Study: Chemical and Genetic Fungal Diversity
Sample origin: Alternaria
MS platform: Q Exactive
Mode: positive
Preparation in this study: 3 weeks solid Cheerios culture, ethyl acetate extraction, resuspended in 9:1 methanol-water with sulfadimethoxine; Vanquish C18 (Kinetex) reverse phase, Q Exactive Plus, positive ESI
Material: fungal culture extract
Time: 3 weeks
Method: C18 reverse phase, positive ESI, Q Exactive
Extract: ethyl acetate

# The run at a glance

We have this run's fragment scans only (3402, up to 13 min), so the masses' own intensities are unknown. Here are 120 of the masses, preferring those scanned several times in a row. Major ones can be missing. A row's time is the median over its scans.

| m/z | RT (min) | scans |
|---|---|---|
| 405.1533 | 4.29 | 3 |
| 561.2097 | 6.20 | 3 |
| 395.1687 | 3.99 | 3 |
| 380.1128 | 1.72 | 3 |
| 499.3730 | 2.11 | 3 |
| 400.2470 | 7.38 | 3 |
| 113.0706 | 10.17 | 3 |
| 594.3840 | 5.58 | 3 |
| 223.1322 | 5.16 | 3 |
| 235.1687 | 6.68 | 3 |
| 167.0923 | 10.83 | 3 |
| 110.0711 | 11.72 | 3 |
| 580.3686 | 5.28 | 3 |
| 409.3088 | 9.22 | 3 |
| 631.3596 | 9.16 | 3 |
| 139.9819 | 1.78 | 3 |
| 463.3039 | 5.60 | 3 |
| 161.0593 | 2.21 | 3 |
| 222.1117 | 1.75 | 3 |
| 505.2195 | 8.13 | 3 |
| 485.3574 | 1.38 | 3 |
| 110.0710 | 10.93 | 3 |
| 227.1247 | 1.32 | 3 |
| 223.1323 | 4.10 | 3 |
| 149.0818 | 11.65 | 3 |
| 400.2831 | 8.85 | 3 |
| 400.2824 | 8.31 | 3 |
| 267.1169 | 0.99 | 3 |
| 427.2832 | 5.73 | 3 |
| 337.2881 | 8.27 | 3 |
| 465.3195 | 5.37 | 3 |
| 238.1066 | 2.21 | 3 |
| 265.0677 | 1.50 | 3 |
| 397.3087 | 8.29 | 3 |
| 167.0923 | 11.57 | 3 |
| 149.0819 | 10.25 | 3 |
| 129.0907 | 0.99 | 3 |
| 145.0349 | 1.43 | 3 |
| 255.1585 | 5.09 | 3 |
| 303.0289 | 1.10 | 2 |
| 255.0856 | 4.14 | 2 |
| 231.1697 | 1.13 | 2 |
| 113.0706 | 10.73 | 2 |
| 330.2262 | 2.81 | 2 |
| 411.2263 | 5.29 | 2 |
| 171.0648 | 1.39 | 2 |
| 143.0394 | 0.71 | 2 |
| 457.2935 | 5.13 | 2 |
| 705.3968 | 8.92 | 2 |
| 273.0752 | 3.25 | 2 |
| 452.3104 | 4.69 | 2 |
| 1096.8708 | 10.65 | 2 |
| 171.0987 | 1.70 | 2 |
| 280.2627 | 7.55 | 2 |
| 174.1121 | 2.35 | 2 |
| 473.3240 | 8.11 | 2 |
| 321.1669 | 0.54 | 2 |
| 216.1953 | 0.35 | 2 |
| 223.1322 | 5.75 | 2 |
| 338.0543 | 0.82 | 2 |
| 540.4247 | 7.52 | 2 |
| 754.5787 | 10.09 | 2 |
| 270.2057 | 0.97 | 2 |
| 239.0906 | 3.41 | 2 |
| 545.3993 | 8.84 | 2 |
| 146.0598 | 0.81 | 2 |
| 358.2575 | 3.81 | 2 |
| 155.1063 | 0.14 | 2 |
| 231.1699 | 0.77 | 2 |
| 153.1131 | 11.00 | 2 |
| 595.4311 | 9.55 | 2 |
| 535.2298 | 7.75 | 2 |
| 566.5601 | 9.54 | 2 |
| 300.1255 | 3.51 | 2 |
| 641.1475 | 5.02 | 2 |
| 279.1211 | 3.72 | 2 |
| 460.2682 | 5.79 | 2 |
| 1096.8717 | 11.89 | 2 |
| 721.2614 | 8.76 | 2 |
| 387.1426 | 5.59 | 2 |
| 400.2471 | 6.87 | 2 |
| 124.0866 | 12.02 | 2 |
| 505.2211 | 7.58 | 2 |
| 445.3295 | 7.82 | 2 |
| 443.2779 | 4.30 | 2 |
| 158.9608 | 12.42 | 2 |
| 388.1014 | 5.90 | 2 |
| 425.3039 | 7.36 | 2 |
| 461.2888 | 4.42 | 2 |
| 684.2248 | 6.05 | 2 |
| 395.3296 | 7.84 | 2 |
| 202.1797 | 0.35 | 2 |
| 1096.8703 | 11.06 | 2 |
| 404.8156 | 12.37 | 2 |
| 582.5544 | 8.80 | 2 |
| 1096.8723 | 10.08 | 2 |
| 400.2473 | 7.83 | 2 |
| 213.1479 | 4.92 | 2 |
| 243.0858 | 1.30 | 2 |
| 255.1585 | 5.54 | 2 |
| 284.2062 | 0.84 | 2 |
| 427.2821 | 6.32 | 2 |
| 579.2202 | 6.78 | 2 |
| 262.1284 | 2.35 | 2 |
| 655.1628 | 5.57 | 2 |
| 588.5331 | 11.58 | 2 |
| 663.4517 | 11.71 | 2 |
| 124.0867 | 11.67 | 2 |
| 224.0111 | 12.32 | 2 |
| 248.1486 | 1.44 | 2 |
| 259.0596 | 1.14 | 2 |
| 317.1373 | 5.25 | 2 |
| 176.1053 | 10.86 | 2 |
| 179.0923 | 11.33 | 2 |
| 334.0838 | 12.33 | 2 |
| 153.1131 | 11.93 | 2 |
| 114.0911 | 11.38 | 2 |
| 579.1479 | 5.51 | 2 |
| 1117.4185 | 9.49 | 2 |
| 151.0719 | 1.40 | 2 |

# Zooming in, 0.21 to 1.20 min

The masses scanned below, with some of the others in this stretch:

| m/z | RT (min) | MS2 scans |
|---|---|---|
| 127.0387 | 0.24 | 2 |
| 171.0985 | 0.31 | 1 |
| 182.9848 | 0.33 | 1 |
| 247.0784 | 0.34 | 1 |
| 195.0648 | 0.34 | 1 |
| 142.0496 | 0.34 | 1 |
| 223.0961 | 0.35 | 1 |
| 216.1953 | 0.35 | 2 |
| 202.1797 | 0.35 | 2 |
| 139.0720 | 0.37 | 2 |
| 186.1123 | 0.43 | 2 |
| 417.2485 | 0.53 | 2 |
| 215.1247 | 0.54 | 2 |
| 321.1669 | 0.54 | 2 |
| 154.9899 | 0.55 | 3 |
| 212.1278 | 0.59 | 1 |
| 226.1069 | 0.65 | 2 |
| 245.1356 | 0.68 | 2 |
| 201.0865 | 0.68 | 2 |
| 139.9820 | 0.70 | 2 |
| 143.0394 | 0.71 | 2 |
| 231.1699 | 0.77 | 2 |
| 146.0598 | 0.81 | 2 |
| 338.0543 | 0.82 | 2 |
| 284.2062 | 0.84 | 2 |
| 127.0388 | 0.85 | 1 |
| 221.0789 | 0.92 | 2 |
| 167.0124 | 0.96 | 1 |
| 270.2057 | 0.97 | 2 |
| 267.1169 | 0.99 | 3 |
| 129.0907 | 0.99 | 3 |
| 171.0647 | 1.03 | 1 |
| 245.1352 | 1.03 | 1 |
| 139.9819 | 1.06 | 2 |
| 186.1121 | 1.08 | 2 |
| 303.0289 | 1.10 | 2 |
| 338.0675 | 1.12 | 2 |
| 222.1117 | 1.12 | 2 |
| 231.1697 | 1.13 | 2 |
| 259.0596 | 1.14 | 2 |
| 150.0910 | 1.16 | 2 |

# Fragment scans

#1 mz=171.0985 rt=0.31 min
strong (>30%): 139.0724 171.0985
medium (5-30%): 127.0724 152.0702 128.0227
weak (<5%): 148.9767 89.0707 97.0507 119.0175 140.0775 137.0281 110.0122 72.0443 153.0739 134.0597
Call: Likely 2-N-(methoxymethyl)-1,3,5-triazine-2,4,6-triamine, COCNc1nc(N)nc(N)n1 (C5H10N6O, [M+H]+). Likely class: Triazines.
Ranked candidates for C5H10N6O [M+H]+: 2-N-(methoxymethyl)-1,3,5-triazine-2,4,6-triamine, COCNc1nc(N)nc(N)n1 73% | not listed 27%

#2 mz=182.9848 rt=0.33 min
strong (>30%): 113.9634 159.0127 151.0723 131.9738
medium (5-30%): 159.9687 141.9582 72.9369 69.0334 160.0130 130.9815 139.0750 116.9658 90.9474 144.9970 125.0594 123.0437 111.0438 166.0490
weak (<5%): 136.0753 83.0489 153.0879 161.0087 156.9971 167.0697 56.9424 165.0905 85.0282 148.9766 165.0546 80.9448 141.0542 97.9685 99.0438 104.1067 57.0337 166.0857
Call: Probably not a sample metabolite as such: iron adduct ion, FeC5H7N2O2+.

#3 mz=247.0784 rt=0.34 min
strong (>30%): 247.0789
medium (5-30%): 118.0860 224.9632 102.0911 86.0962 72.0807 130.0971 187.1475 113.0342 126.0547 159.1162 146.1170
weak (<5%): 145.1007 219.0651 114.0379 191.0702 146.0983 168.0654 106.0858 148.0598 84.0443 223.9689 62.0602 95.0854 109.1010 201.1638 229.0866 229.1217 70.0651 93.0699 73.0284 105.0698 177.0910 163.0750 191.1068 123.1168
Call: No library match. No confident formula. Fragments with one fitting formula: 159.1162 C12H15+, 145.1007 C11H13+, 126.0547 C6H8NO2+, 113.0342 C4H5N2O2+, 72.0807 C4H10N+.

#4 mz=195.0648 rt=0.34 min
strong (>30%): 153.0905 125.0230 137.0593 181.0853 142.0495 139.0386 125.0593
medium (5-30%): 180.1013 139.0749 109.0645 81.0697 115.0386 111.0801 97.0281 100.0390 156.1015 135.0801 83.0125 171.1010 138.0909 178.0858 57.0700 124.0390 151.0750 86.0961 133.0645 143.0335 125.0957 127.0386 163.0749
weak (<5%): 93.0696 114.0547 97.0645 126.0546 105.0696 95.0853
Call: Fragment formulas: 139.0749 C8H11O2+, 139.0386 C7H7O3+, 137.0593 C8H9O2+, 125.0593 C7H9O2+, 125.0230 C6H5O3+, 109.0645 C7H9O+. Ion C10H11O4+, likely [M+H]+ of C10H10O4; structure open.

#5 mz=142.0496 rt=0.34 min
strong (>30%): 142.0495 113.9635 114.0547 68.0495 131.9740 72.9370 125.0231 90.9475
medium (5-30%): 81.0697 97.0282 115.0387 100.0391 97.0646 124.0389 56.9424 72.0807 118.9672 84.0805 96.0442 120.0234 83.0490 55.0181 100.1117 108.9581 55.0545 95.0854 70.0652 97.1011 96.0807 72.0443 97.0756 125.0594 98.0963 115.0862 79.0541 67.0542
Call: Tentative composition C6H8NO3+.

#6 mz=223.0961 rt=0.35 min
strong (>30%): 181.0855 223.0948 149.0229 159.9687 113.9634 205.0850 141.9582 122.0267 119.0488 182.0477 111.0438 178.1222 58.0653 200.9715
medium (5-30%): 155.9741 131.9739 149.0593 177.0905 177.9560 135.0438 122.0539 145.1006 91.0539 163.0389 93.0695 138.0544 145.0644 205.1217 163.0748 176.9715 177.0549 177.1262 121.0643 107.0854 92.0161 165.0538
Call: Assigned ions: 205.0850 C12H13O3+, 181.0855 C10H13O3+, 149.0229 C8H5O3+. Ion C12H15O4+, likely [M+H]+ of C12H14O4; structure open.

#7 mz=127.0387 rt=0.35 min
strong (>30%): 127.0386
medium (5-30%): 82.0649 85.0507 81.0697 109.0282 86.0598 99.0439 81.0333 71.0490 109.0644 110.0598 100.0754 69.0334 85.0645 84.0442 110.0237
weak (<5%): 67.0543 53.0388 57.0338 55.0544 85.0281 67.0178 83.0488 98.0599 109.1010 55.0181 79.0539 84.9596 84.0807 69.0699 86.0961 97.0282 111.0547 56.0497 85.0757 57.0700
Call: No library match. No confident formula. Neutral losses: H2O to 109.0282, CO to 99.0439, CH2O2 to 81.0333, C2H2O3 to 53.0388. Fragments with one fitting formula: 109.0282 C6H5O2+, 99.0439 C5H7O2+, 81.0333 C5H5O+, 71.0490 C4H7O+, 69.0334 C4H5O+.

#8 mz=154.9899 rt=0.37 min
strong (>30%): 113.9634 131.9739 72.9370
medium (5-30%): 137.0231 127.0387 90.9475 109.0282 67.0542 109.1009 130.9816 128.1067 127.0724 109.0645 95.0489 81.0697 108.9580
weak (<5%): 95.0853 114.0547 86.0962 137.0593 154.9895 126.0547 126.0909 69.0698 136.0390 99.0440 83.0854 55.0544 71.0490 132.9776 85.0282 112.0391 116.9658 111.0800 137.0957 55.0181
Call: Probably not a sample metabolite as such: iron adduct ion, FeC4H7N2O+.

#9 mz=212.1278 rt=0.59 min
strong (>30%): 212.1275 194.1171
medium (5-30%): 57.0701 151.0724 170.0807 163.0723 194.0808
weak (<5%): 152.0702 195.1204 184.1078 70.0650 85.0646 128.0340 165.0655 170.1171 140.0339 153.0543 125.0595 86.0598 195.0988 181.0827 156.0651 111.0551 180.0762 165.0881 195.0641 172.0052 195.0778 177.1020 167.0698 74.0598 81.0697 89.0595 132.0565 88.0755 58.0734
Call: Ion C11H18NO3+, likely [M+H]+ of C11H17NO3; structure open.

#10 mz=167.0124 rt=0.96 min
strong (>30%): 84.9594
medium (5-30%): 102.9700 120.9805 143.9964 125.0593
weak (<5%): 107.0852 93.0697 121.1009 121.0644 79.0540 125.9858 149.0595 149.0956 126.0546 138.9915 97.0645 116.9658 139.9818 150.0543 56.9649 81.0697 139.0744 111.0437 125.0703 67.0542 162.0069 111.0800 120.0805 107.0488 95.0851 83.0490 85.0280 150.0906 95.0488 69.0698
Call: Likely inorganic or metal-containing ion.

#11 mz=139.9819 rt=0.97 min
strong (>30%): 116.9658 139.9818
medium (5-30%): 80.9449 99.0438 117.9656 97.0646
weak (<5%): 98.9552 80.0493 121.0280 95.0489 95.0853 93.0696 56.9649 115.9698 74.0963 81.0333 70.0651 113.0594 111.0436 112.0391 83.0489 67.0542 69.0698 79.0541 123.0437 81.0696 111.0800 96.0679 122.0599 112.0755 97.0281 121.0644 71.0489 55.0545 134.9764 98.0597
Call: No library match. No confident formula.

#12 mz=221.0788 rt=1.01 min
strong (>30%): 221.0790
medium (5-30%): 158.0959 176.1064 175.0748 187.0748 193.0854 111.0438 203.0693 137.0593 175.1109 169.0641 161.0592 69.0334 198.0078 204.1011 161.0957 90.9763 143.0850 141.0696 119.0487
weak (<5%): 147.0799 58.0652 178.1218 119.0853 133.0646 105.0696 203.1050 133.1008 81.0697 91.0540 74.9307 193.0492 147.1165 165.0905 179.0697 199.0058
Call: Tentative composition C10H14NaO4+. A better scan would help confirm this.

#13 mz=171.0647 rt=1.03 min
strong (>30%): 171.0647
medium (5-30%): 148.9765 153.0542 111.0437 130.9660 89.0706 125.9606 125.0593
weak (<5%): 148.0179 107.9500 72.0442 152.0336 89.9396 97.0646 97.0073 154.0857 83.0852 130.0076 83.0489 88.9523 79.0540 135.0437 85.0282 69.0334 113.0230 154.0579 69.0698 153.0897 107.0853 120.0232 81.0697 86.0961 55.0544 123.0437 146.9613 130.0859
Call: Ion C8H11O4+, likely [M+H]+ of C8H10O4; structure open.

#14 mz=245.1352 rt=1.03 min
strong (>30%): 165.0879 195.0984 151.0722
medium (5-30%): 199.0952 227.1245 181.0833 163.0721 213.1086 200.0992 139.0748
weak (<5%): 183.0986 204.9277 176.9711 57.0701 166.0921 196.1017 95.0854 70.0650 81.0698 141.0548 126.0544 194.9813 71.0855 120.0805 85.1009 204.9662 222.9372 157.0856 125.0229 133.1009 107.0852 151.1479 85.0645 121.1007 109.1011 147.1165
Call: Tentative composition C8H17N6O3+.

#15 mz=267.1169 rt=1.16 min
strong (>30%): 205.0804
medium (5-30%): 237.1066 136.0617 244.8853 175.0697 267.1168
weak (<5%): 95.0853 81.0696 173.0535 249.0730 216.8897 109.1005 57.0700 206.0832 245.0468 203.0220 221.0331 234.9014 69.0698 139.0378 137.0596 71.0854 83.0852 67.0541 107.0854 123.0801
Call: Ion C8H16N6NaO3+, likely [M+Na]+ of C8H16N6O3; structure open. A better scan would help confirm this.
Ranked candidates for C8H16N6O3 [M+Na]+: COCN(COC)c1nc(N)nc(NCO)n1 34% | COCNc1nc(NCO)nc(NCOC)n1 7% | COCNc1nc(N)nc(N(CO)COC)n1 4% | not listed 55%

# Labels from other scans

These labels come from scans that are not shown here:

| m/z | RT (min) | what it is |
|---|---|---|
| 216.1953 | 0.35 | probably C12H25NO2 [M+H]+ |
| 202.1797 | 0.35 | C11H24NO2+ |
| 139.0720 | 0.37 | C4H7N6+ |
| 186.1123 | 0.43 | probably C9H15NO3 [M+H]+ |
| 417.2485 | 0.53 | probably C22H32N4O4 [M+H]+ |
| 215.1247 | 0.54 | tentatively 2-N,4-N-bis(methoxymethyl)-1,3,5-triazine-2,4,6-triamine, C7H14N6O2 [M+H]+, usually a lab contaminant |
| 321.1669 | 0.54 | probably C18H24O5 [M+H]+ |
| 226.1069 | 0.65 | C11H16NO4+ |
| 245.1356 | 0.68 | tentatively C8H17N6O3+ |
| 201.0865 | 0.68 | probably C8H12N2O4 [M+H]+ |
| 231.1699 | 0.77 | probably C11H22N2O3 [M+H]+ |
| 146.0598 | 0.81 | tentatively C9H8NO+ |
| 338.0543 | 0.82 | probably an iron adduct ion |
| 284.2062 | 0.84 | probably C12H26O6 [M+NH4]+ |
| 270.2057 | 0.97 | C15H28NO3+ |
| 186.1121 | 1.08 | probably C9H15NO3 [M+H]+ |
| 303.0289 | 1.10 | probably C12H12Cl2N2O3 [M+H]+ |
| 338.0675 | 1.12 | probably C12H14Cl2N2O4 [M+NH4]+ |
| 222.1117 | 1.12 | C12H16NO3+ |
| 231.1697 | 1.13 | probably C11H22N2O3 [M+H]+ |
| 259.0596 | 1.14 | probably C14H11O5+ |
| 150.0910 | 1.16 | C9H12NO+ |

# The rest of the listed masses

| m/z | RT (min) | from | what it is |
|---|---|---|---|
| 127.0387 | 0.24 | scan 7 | unknown |
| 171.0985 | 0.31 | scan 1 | likely 2-N-(methoxymethyl)-1,3,5-triazine-2,4,6-triamine, C5H10N6O [M+H]+ |
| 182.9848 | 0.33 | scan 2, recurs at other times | probably an iron adduct ion (perhaps background, or a peak's tail) |
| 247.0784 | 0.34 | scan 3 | unknown |
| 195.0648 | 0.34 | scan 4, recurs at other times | probably C10H10O4 [M+H]+ (perhaps background, or a peak's tail) |
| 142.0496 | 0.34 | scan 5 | tentatively C6H8NO3+ |
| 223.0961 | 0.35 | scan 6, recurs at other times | probably C12H14O4 [M+H]+ (perhaps background, or a peak's tail) |
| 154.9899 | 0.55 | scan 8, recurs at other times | probably an iron adduct ion (perhaps background, or a peak's tail) |
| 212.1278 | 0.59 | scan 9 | probably C11H17NO3 [M+H]+ |
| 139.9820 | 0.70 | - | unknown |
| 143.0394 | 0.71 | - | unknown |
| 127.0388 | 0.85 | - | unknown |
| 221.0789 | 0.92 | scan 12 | tentatively C10H14NaO4+ |
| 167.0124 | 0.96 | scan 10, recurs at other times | probably an inorganic or metal-containing ion (perhaps background, or a peak's tail) |
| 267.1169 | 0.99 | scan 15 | probably C8H16N6O3 [M+Na]+ |
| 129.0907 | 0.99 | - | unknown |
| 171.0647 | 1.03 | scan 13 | probably C8H10O4 [M+H]+ |
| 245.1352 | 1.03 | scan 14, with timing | probably [M+H]+ of the molecule that gives 267.1169 (C8H16N6O3) |
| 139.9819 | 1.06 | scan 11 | unknown |

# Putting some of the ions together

- At 0.99 min, 2 masses probably come from one molecule, C8H16N6O3: 267.1169 [M+Na]+ and 245.1352 [M+H]+.